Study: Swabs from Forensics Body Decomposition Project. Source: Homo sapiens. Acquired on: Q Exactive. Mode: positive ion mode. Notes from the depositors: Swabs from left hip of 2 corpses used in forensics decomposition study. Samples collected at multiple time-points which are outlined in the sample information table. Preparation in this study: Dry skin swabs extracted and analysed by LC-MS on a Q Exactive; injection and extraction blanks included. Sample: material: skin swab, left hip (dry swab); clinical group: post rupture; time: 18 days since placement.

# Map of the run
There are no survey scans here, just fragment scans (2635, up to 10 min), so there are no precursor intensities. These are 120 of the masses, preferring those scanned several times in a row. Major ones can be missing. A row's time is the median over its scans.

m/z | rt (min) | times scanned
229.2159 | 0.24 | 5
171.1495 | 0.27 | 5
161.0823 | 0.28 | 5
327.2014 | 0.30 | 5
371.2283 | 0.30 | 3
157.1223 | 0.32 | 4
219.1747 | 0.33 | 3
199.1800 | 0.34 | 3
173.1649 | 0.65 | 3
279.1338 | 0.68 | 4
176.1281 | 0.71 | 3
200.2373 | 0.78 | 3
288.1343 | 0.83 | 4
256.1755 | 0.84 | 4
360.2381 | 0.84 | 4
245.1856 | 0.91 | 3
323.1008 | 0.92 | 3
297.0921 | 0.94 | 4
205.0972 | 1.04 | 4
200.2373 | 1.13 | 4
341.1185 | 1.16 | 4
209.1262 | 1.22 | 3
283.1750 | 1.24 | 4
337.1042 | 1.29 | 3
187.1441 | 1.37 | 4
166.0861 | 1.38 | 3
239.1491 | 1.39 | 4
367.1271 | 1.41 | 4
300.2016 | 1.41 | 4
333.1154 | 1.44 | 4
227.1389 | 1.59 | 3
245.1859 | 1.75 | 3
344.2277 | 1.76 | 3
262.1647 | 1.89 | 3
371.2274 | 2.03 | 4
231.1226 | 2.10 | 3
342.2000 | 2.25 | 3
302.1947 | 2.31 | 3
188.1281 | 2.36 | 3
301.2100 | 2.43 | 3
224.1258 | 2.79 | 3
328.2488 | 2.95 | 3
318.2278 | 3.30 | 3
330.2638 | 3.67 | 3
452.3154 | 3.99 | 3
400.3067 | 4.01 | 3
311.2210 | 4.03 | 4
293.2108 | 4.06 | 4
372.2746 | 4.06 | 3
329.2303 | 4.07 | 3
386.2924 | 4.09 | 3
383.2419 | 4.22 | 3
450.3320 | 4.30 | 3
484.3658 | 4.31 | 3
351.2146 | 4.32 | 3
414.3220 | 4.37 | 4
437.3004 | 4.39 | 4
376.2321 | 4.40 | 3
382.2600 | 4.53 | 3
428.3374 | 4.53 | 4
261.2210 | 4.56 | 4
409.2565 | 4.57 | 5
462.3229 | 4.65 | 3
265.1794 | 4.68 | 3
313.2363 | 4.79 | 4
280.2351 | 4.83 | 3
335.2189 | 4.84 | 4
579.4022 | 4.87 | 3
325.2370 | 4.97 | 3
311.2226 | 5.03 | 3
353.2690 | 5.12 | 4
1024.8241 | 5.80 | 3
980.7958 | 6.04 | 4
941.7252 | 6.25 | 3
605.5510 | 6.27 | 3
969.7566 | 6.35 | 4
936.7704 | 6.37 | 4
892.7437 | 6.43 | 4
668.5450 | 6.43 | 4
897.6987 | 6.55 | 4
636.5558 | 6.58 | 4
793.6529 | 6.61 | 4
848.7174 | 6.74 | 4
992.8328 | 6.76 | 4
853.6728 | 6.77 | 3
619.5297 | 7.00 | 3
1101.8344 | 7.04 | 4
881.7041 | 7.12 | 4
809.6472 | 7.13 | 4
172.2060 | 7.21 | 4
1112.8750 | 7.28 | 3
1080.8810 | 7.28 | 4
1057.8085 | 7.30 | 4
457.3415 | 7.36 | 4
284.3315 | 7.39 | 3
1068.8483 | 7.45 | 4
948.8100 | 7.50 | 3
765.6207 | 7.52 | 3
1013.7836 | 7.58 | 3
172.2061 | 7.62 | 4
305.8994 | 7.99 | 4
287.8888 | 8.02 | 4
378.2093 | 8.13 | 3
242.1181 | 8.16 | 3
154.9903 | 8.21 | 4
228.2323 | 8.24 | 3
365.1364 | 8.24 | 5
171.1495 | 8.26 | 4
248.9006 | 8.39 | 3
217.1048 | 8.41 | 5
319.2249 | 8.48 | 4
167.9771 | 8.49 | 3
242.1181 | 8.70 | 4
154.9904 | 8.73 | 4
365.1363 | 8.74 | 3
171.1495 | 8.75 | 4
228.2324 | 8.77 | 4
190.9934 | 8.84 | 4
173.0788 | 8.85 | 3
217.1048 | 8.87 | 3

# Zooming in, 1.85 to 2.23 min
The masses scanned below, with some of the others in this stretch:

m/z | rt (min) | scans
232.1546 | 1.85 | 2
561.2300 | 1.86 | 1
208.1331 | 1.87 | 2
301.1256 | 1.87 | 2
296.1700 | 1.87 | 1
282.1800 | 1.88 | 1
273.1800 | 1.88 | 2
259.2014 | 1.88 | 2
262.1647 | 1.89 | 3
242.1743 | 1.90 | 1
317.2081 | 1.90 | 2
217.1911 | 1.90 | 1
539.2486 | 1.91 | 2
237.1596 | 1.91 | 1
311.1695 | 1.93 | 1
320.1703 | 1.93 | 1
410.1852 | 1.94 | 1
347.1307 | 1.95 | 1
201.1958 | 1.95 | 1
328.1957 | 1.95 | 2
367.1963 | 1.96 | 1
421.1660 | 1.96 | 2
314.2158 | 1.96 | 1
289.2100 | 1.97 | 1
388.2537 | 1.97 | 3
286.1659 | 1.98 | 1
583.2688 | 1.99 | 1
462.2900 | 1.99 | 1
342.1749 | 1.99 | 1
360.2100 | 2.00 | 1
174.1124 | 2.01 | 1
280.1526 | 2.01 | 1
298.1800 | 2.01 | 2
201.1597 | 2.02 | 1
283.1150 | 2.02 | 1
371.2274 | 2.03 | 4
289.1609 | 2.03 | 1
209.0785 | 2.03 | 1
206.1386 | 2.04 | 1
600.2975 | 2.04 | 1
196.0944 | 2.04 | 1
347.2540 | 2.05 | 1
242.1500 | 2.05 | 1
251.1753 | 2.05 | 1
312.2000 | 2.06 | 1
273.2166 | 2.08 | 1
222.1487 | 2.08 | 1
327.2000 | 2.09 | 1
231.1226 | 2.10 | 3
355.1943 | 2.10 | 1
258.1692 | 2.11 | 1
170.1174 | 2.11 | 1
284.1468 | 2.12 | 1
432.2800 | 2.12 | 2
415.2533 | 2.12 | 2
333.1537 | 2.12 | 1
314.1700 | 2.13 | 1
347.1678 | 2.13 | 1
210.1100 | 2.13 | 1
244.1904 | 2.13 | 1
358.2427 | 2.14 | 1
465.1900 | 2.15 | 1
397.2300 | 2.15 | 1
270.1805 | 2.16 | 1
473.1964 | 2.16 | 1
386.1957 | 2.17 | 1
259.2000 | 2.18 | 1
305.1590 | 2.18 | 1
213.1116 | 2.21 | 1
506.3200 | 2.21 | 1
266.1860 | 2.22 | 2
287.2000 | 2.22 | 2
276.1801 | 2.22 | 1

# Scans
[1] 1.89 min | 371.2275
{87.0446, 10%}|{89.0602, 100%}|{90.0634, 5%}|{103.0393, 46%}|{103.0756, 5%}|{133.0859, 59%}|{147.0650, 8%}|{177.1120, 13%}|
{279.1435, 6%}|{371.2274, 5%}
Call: Ion formula C16H35O9+; adduct and structure open. Likely class: Organooxygen compounds. Possibly formed in the source.
Peak assignments: m/z 87.0446 C4H7O2+ | m/z 89.0602 C4H9O2+ | m/z 103.0393 C4H7O3+ | m/z 103.0756 C5H11O2+ | m/z 133.0859 C6H13O3+ | m/z 147.0650 C6H11O4+ | m/z 177.1120 C8H17O4+ | m/z 371.2274 C16H35O9+ precursor

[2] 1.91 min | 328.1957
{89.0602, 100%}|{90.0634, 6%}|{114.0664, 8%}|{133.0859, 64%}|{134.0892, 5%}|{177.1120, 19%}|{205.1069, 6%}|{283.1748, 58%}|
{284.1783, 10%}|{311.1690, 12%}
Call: [M+NH4]+ of C13H26O8, probably O=COCCOCCOCCOCCOCCOCCO. Likely class: Carboxylic acids and derivatives.
Peak assignments: m/z 89.0602 C4H9O2+ (piece *CCOCCO) | m/z 133.0859 C6H13O3+ (piece *CCOCCOCCO) | m/z 177.1120 C8H17O4+ (piece *CCOCCOCCOCCO) | m/z 283.1748 C12H27O7+
Ranked candidates for C13H26O8 [M+NH4]+: O=COCCOCCOCCOCCOCCOCCO: 0.73 | something else: 0.27

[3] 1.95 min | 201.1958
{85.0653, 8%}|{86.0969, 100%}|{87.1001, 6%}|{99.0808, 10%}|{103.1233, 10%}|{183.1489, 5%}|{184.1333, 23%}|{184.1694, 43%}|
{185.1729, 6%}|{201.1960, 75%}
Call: C11H24N2O, [M+H]+: CCCCCC(=O)NCCCCCN or an isomer (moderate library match).
Peak assignments: m/z 86.0969 C5H12N+ | m/z 99.0808 C6H11O+ | m/z 103.1233 C5H15N2+ | m/z 184.1694 C11H22NO+ | m/z 201.1960 C11H25N2O+ precursor

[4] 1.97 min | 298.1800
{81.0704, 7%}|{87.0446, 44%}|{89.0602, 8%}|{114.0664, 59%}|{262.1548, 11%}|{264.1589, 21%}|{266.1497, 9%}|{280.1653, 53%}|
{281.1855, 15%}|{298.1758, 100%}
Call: By mass alone: 89.0602 C4H9O2+, 87.0446 C4H7O2+, 81.0704 C6H9+. No confident formula. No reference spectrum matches.

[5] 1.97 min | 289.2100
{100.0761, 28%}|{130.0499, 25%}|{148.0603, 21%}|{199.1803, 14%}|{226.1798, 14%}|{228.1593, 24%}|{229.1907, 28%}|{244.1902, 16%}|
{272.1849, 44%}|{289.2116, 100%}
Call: Mass differences fit NH3 to 272.1849, CH3NO to 244.1902, C2H4O2 to 229.1907. No confident formula. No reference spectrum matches.

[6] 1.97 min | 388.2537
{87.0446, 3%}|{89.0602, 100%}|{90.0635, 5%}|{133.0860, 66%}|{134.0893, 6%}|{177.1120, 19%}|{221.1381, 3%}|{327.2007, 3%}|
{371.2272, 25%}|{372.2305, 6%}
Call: Best structure, with high confidence: Octaethylene glycol, OCCOCCOCCOCCOCCOCCOCCOCCO (C16H34O9, [M+NH4]+). Likely class: Organooxygen compounds.
Peak assignments: m/z 89.0602 C4H9O2+ (piece *CCOCCO) | m/z 133.0860 C6H13O3+ (piece *CCOCCOCCO) | m/z 177.1120 C8H17O4+ (piece *CCOCCOCCOCCO) | m/z 371.2272 C16H35O9+
Ranked candidates for C16H34O9 [M+NH4]+: Octaethylene glycol, OCCOCCOCCOCCOCCOCCOCCOCCO: 0.90 | something else: 0.10

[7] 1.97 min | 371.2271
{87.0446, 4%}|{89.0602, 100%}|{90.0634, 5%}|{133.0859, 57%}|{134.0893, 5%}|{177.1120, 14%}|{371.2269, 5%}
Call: Elutes with scan 6, and together they fit one molecule, C16H34O9, as [M+NH4]+ there and [M+H]+ here. That would make the ion C16H35O9+.
Peak assignments: m/z 87.0446 C4H7O2+ | m/z 89.0602 C4H9O2+ | m/z 133.0859 C6H13O3+ | m/z 177.1120 C8H17O4+ | m/z 371.2269 C16H35O9+ precursor

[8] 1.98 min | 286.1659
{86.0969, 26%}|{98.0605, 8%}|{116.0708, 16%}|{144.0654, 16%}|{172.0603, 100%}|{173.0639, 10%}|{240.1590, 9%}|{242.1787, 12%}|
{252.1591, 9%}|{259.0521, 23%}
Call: By mass alone: 144.0654 C6H10NO3+, 116.0708 C5H10NO2+, 98.0605 C5H8NO+, 86.0969 C5H12N+. No confident formula. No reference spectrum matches.

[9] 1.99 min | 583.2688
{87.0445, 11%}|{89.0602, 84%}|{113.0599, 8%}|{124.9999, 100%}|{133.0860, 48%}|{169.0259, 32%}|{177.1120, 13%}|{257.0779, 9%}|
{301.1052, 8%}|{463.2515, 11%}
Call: C22H48O15P+; most likely C22H47O15P as [M+H]+. No structure assigned. Likely class: Organic phosphoric acids and derivatives.
Peak assignments: m/z 87.0445 C4H7O2+ | m/z 89.0602 C4H9O2+ | m/z 113.0599 C6H9O2+ | m/z 124.9999 C2H6O4P+ | m/z 133.0860 C6H13O3+ | m/z 169.0259 C4H10O5P+ | m/z 177.1120 C8H17O4+ | m/z 257.0779 C8H18O7P+ | m/z 301.1052 C10H22O8P+
Ranked candidates for C22H47O15P [M+H]+: O=P(O)(O)OCCOCCOCCOCCOCCOCCOCCOCCOCCOCCOCCO (in silico): 0.20 | something else: 0.80

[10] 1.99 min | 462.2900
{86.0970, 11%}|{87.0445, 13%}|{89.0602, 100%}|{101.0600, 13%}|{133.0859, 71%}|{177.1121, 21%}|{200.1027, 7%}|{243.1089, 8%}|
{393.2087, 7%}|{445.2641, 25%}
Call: C19H44NO11+; most likely C19H40O11 as [M+NH4]+. No structure assigned.
Peak assignments: m/z 87.0445 C4H7O2+ | m/z 89.0602 C4H9O2+ | m/z 101.0600 C5H9O2+ | m/z 133.0859 C6H13O3+ | m/z 177.1121 C8H17O4+ | m/z 243.1089 C8H19O8+ | m/z 445.2641 C19H41O11+
Ranked candidates for C19H40O11 [M+NH4]+: OCCOCCOCCOCCOCCOCCOCCOCCOCC(O)CO (in silico): 0.08 | OCCOCCOCCOCCOCCOCCOCCOCCOCCOCO: 0.03 | something else: 0.89

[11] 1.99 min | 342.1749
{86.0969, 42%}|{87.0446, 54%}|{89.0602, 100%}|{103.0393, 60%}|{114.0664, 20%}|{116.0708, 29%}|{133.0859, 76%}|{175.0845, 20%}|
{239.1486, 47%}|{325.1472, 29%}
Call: Ion formula C13H28NO9+; adduct and structure open. A better scan would help confirm this.
Peak assignments: m/z 87.0446 C4H7O2+ | m/z 89.0602 C4H9O2+ | m/z 103.0393 C4H7O3+ | m/z 133.0859 C6H13O3+ | m/z 239.1486 C10H23O6+

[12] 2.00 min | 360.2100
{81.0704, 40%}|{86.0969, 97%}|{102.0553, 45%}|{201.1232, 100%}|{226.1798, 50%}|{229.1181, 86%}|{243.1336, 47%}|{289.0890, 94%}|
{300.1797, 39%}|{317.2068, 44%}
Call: By mass alone: 102.0553 C4H8NO2+, 86.0969 C5H12N+, 81.0704 C6H9+. No confident formula. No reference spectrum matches.

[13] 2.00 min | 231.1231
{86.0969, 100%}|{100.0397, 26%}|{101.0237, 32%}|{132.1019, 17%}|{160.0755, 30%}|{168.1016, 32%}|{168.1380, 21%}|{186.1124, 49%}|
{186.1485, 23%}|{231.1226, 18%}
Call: By mass alone: 101.0237 C4H5O3+, 86.0969 C5H12N+. No confident formula. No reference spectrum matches.

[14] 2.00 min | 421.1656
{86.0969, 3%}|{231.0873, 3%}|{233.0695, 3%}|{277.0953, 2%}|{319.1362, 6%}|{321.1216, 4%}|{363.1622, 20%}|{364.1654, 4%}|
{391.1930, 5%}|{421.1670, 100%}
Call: By mass alone: 86.0969 C5H12N+. No confident formula. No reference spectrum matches.

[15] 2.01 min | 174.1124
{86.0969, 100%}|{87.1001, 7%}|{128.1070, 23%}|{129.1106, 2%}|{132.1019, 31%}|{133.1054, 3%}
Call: Level 2: N-acetyl-l-leucine | C8H15NO3 | [M+H]+ | CC(=O)NC(CC(C)C)C(=O)O A positional isomer or stereoisomer could give the same spectrum. Belongs to Organic acids and derivatives / Carboxylic acids and derivatives.
Peak assignments: m/z 86.0969 C5H12N+ | m/z 128.1070 C7H14NO+ | m/z 132.1019 C6H14NO2+

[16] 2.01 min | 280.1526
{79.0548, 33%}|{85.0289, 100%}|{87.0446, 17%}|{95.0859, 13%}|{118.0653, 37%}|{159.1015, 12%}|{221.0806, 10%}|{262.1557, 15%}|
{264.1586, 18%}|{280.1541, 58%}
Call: By mass alone: 118.0653 C8H8N+, 95.0859 C7H11+, 87.0446 C4H7O2+, 85.0289 C4H5O2+, 79.0548 C6H7+. No confident formula. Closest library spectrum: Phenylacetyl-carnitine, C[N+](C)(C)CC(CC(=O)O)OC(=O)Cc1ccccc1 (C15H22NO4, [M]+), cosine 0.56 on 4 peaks; too weak to name it.

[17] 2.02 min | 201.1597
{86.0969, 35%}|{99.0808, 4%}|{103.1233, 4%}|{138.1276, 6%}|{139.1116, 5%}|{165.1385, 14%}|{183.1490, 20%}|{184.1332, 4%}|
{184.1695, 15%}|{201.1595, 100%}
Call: C10H21N2O2+; most likely C10H20N2O2 as [M+H]+. No structure assigned.
Peak assignments: m/z 86.0969 C5H12N+ | m/z 99.0808 C6H11O+ | m/z 103.1233 C5H15N2+ | m/z 138.1276 C9H16N+ | m/z 139.1116 C9H15O+ | m/z 165.1385 C10H17N2+ | m/z 183.1490 C10H19N2O+ | m/z 184.1332 C10H18NO2+ | m/z 201.1595 C10H21N2O2+ precursor
Ranked candidates for C10H20N2O2 [M+H]+: CC(=O)CCC(=O)NCCCCCN (in silico): 0.13 | something else: 0.87

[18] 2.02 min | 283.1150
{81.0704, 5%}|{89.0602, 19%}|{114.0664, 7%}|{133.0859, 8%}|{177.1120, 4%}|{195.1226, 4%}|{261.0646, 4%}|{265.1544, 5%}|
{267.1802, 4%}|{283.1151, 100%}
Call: Tentative composition C12H20NaO6+.
Peak assignments: m/z 81.0704 C6H9+ | m/z 89.0602 C4H9O2+ | m/z 133.0859 C6H13O3+ | m/z 177.1120 C8H17O4+ | m/z 195.1226 C8H19O5+ | m/z 283.1151 C12H20NaO6+ precursor

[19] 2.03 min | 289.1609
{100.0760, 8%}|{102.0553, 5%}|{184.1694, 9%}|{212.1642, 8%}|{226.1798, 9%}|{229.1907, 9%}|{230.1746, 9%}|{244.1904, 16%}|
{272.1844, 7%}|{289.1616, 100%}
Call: No confident formula. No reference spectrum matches.

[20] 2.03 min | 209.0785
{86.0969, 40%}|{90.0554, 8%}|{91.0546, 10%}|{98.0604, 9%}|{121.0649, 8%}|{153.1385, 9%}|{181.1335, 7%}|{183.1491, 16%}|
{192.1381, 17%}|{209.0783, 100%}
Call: By mass alone: 98.0604 C5H8NO+, 90.0554 C3H8NO2+. No confident formula. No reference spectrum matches.

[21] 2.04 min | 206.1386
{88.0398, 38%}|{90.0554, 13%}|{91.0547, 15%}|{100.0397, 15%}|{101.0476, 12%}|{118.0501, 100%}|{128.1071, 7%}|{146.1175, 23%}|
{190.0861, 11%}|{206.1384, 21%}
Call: Ion formula C9H20NO4+; adduct and structure open.
Peak assignments: m/z 88.0398 C3H6NO2+ | m/z 90.0554 C3H8NO2+ | m/z 91.0547 C7H7+ | m/z 100.0397 C4H6NO2+ | m/z 118.0501 C4H8NO3+ | m/z 128.1071 C7H14NO+ | m/z 146.1175 C7H16NO2+ | m/z 206.1384 C9H20NO4+ precursor

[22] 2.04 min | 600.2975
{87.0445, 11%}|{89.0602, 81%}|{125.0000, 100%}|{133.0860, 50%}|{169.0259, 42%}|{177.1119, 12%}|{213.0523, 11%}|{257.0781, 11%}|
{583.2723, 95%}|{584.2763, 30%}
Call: Comes out with scan 9, and together they fit one molecule, C22H47O15P, as [M+H]+ there and [M+NH4]+ here. The ion is then C22H51NO15P+.
Peak assignments: m/z 87.0445 C4H7O2+ | m/z 89.0602 C4H9O2+ | m/z 125.0000 C2H6O4P+ | m/z 133.0860 C6H13O3+ | m/z 169.0259 C4H10O5P+ | m/z 177.1119 C8H17O4+ | m/z 213.0523 C6H14O6P+ | m/z 257.0781 C8H18O7P+ | m/z 583.2723 C22H48O15P+
Ranked candidates for C22H47O15P [M+NH4]+: O=P(O)(O)OCCOCCOCCOCCOCCOCCOCCOCCOCCOCCOCCO (in silico): 0.20 | something else: 0.80

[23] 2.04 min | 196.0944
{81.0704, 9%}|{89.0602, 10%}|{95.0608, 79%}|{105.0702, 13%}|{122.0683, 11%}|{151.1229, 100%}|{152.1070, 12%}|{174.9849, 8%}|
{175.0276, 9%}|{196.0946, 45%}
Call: Elutes with scan 15, and together they fit one molecule, C8H15NO3, as [M+H]+ there and [M+Na]+ here. The ion is then C8H15NNaO3+.

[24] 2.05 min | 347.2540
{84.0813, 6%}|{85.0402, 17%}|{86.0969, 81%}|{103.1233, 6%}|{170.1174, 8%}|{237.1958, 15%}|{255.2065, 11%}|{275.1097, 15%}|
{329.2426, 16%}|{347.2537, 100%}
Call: C17H35N2O5+; most likely C17H34N2O5 as [M+H]+. No structure assigned.
Peak assignments: m/z 84.0813 C5H10N+ | m/z 85.0402 C3H5N2O+ | m/z 86.0969 C5H12N+ | m/z 103.1233 C5H15N2+ | m/z 170.1174 C9H16NO2+ | m/z 237.1958 C14H25N2O+ | m/z 255.2065 C14H27N2O2+ | m/z 329.2426 C17H33N2O4+ | m/z 347.2537 C17H35N2O5+ precursor
Ranked candidates for C17H34N2O5 [M+H]+: NCCCCCNC(=O)CCCCCCCC(=O)OCC(O)CO (in silico): 0.13 | NCCCCNC(=O)CCCCCCCCC(=O)OCC(O)CO (in silico): 0.04 | something else: 0.83

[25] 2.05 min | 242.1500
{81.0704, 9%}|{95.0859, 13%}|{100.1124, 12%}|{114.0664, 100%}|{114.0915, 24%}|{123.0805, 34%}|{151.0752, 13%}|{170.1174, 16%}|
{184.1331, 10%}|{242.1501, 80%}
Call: Candidate ion formulas, none certain: C11H20N3O3+ 0.64. Top candidate: [M+H]+ of C11H19N3O3. Under C11H20N3O3+: assigned ions: 184.1331 C10H18NO2+, 170.1174 C9H16NO2+, 151.0752 C9H11O2+, 123.0805 C8H11O+, 114.0915 C6H12NO+, 114.0664 C4H8N3O+, 100.1124 C6H14N+, 95.0859 C7H11+, 81.0704 C6H9+. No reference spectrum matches.

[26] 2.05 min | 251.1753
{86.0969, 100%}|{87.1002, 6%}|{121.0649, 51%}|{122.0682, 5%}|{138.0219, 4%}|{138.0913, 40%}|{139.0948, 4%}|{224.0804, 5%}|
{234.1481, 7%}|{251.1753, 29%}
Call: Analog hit: Ile-Tyr | CCC(C)C(N)C(=O)NC(Cc1ccc(O)cc1)C(=O)O | [M+H]+ | delta -43.9898 | -CO2. So [M+H]+ of C14H22N2O2. The scaffold is a hypothesis.
Peak assignments: m/z 86.0969 C5H12N+ | m/z 121.0649 C8H9O+ | m/z 138.0913 C8H12NO+ | m/z 251.1753 C14H23N2O2+ precursor

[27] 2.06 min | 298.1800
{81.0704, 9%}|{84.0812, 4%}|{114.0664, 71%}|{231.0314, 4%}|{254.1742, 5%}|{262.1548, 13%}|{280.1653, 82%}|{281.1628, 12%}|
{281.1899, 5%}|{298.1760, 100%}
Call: By mass alone: 81.0704 C6H9+. No confident formula. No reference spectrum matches.

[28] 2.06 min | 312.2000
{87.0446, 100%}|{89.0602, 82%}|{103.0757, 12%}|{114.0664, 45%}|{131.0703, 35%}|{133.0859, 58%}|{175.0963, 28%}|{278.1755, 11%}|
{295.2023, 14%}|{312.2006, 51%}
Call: C13H30NO7+; most likely C13H26O7 as [M+NH4]+. No structure assigned.
Peak assignments: m/z 87.0446 C4H7O2+ | m/z 89.0602 C4H9O2+ | m/z 103.0757 C5H11O2+ | m/z 131.0703 C6H11O3+ | m/z 133.0859 C6H13O3+ | m/z 312.2006 C13H30NO7+ precursor
Ranked candidates for C13H26O7 [M+NH4]+: COCCOCCOCCOCCOCCC(=O)OC: 0.29 | OCCOCCOCCOCCOCCOCC1CO1: 0.04 | COCCOCCOCCOCCOCCOCC=O: 0.04 | something else: 0.63

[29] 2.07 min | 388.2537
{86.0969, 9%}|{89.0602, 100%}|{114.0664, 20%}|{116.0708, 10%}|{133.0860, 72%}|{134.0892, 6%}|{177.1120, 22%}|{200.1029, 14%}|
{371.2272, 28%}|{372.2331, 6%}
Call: [M+NH4]+ of C16H34O9, probably Octaethylene glycol, OCCOCCOCCOCCOCCOCCOCCOCCO. Likely class: Organooxygen compounds.
Peak assignments: m/z 89.0602 C4H9O2+ (piece *CCOCCO) | m/z 133.0860 C6H13O3+ (piece *CCOCCOCCO) | m/z 177.1120 C8H17O4+ (piece *CCOCCOCCOCCO) | m/z 371.2272 C16H35O9+
Ranked candidates for C16H34O9 [M+NH4]+: Octaethylene glycol, OCCOCCOCCOCCOCCOCCOCCOCCO: 0.85 | something else: 0.15

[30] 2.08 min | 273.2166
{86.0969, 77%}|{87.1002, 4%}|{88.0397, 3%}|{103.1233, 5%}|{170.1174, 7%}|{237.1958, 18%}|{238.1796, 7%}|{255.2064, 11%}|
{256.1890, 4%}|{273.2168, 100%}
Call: C14H29N2O3+; most likely C14H28N2O3 as [M+H]+. No structure assigned. Likely class: Fatty Acyls.
Peak assignments: m/z 86.0969 C5H12N+ | m/z 88.0397 C3H6NO2+ | m/z 103.1233 C5H15N2+ | m/z 170.1174 C9H16NO2+ | m/z 237.1958 C14H25N2O+ | m/z 238.1796 C14H24NO2+ | m/z 255.2064 C14H27N2O2+ | m/z 273.2168 C14H29N2O3+ precursor
Ranked candidates for C14H28N2O3 [M+H]+: NCCCCCNC(=O)CCCCCCCC(=O)O (in silico): 0.20 | something else: 0.80

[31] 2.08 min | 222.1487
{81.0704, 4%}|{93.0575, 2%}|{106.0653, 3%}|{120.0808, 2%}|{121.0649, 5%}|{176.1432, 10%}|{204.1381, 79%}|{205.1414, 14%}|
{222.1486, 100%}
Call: Level 3: related to the [M+H]+ ion of 5-acetyl-2,6-dimethyl-2,3-dihydro-1H-pyridin-4-one, CC(=O)C1=C(C)NC(C)CC1=O, with +C4H6 (+54.0470 Da). So [M+H]+ of C13H19NO2. Treat the relationship as a lead only.
Peak assignments: m/z 81.0704 C6H9+ | m/z 106.0653 C7H8N+ | m/z 120.0808 C8H10N+ | m/z 176.1432 C12H18N+ | m/z 204.1381 C13H18NO+ | m/z 222.1486 C13H20NO2+ precursor

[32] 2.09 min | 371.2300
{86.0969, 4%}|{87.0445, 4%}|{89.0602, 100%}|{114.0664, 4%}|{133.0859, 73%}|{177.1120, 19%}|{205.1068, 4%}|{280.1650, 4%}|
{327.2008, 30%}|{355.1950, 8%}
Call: Elutes with scan 6, and together they fit one molecule, C16H34O9, as [M+NH4]+ there and [M+H]+ here. Without that clue: By mass alone: 89.0602 C4H9O2+. Candidate ion formulas, none certain: C17H31N4O5+ 0.31. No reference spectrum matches.

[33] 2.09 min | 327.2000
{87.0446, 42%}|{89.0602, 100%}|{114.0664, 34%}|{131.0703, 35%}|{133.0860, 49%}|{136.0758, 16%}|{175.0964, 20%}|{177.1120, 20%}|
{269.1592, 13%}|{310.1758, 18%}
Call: [M+H]+ of C14H30O8; best candidate, uncertain: heptaethylene glycol, OCCOCCOCCOCCOCCOCCOCCO. Likely class: Organooxygen compounds.
Peak assignments: m/z 87.0446 C4H7O2+ | m/z 89.0602 C4H9O2+ | m/z 131.0703 C6H11O3+ | m/z 133.0860 C6H13O3+ | m/z 175.0964 C8H15O4+ | m/z 177.1120 C8H17O4+ | m/z 269.1592 C11H25O7+
Ranked candidates for C14H30O8 [M+H]+: heptaethylene glycol, OCCOCCOCCOCCOCCOCCOCCO: 0.58 | something else: 0.42

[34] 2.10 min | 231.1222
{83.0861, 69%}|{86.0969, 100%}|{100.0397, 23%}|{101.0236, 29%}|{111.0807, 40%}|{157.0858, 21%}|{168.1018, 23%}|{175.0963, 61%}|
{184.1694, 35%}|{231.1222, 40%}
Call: By mass alone: 111.0807 C7H11O+, 101.0236 C4H5O3+, 86.0969 C5H12N+, 83.0861 C6H11+. No confident formula. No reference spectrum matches.

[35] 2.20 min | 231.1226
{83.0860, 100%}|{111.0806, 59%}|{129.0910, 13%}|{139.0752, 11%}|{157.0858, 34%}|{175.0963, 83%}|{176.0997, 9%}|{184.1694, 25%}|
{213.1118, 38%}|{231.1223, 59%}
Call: Tentative composition C11H19O5+.
Peak assignments: m/z 83.0860 C6H11+ | m/z 111.0806 C7H11O+ | m/z 129.0910 C7H13O2+ | m/z 139.0752 C8H11O2+ | m/z 157.0858 C8H13O3+ | m/z 175.0963 C8H15O4+ | m/z 213.1118 C11H17O4+ | m/z 231.1223 C11H19O5+ precursor

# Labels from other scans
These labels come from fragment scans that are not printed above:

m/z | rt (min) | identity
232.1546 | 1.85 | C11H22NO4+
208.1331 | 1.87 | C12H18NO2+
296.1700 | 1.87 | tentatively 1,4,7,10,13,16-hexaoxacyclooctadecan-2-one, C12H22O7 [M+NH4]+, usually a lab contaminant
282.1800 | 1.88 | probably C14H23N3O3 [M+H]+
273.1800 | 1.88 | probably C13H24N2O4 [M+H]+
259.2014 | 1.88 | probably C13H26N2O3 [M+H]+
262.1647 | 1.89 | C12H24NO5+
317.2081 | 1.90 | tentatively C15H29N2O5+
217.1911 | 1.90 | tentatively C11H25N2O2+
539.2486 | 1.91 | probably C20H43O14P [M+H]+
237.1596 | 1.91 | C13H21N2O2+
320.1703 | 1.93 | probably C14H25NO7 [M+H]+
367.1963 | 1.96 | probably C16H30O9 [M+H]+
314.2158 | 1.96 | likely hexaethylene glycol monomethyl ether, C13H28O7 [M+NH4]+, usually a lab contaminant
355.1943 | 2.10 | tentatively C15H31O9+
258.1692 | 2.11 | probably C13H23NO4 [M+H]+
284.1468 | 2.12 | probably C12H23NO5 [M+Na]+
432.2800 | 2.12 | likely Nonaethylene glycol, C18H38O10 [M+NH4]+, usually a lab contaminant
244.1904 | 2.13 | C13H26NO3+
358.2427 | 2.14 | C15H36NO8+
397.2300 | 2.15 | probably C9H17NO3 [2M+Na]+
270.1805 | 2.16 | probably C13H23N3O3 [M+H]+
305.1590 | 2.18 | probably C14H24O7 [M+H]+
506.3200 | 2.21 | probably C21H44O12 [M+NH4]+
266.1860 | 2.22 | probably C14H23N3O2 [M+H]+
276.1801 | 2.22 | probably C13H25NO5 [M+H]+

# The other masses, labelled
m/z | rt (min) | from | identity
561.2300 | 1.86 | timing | probably [M+Na]+ of the molecule that gives 539.2486 (C20H43O14P)
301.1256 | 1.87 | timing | probably [M+Na]+ of the molecule that gives 296.1700 (tentatively 1,4,7,10,13,16-hexaoxacyclooctadecan-2-one), usually a lab contaminant
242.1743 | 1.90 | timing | probably [M+H-NH3]+ of the molecule that gives 259.2014 (C13H26N2O3)
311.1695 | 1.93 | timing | probably [M+H]+ of the molecule that gives 328.1957 (likely O=COCCOCCOCCOCCOCCOCCO), usually a lab contaminant
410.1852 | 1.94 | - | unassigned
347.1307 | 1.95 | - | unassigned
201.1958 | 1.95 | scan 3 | tentatively CCCCCC(=O)NCCCCCN or an isomer, C11H24N2O [M+H]+
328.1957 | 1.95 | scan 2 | likely O=COCCOCCOCCOCCOCCOCCO, C13H26O8 [M+NH4]+, usually a lab contaminant
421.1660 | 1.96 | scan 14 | unassigned
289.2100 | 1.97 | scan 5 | unassigned
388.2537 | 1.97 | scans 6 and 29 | Octaethylene glycol, C16H34O9 [M+NH4]+, usually a lab contaminant
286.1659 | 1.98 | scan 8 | unassigned
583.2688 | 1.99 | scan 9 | probably C22H47O15P [M+H]+
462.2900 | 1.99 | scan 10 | probably C19H40O11 [M+NH4]+
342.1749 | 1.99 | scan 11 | probably C13H28NO9+
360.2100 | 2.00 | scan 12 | unassigned
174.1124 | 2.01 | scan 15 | putatively N-acetyl-l-leucine or an isomer, C8H15NO3 [M+H]+
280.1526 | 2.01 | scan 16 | unassigned
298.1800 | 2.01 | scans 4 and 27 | unassigned
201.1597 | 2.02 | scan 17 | probably C10H20N2O2 [M+H]+
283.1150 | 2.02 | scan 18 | tentatively C12H20NaO6+
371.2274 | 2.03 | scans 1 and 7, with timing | probably [M+H]+ of the molecule that gives 388.2537 (Octaethylene glycol), usually a lab contaminant
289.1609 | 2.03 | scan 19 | unassigned
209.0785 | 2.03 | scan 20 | unassigned
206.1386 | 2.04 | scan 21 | C9H20NO4+
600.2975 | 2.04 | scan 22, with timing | probably [M+NH4]+ of the molecule that gives 583.2688 (C22H47O15P)
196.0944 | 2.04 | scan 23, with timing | probably [M+Na]+ of the molecule that gives 174.1124 (putatively N-acetyl-l-leucine or an isomer)
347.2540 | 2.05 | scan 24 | probably C17H34N2O5 [M+H]+
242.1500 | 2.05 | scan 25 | unassigned
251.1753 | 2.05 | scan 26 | probably C14H22N2O2 [M+H]+
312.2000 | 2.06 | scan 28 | probably C13H26O7 [M+NH4]+
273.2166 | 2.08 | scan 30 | probably C14H28N2O3 [M+H]+
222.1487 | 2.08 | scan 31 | probably C13H19NO2 [M+H]+
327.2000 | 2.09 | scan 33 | tentatively heptaethylene glycol, C14H30O8 [M+H]+, usually a lab contaminant
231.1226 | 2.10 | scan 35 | tentatively C11H19O5+
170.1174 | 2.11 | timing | probably [M+H-H2O]+ of the molecule that gives 397.2300 (C9H17NO3)
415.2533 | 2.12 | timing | probably [M+H]+ of the molecule that gives 432.2800 (likely Nonaethylene glycol), usually a lab contaminant
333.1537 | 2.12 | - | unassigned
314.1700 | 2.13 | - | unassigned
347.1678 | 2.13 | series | probably a PEG-type polymer or detergent, in a series 44.026 Da apart in neutral mass
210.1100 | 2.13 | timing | probably [M+Na]+ of the molecule that gives 397.2300 (C9H17NO3)
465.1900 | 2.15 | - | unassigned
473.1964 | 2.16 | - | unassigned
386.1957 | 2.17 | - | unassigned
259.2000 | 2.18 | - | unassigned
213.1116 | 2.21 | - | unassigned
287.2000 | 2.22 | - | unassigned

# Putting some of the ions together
- At 1.87 min, 2 masses probably come from one molecule, tentatively 1,4,7,10,13,16-hexaoxacyclooctadecan-2-one (C12H22O7), usually a lab contaminant: 296.1700 [M+NH4]+ and 301.1256 [M+Na]+.
- At 1.88 min, 2 masses probably come from one molecule, C13H26N2O3: 259.2014 [M+H]+ and 242.1743 [M+H-NH3]+.
- At 1.91 min, 2 masses probably come from one molecule, C20H43O14P: 539.2486 [M+H]+ and 561.2300 [M+Na]+.
- At 1.95 min, 2 masses probably come from one molecule, likely O=COCCOCCOCCOCCOCCOCCO (C13H26O8), usually a lab contaminant: 328.1957 [M+NH4]+ and 311.1695 [M+H]+.
- At 1.97 min, 2 masses probably come from one molecule, Octaethylene glycol (C16H34O9), usually a lab contaminant: 388.2537 [M+NH4]+ and 371.2274 [M+H]+.
- At 1.99 min, 2 masses probably come from one molecule, C22H47O15P: 583.2688 [M+H]+ and 600.2975 [M+NH4]+.
- At 2.01 min, 2 masses probably come from one molecule, putatively N-acetyl-l-leucine or an isomer (C8H15NO3): 174.1124 [M+H]+ and 196.0944 [M+Na]+.
- At 2.12 min, 2 masses probably come from one molecule, likely Nonaethylene glycol (C18H38O10), usually a lab contaminant: 432.2800 [M+NH4]+ and 415.2533 [M+H]+.
- At 2.15 min, 3 masses probably come from one molecule, C9H17NO3: 397.2300 [2M+Na]+, 210.1100 [M+Na]+ and 170.1174 [M+H-H2O]+.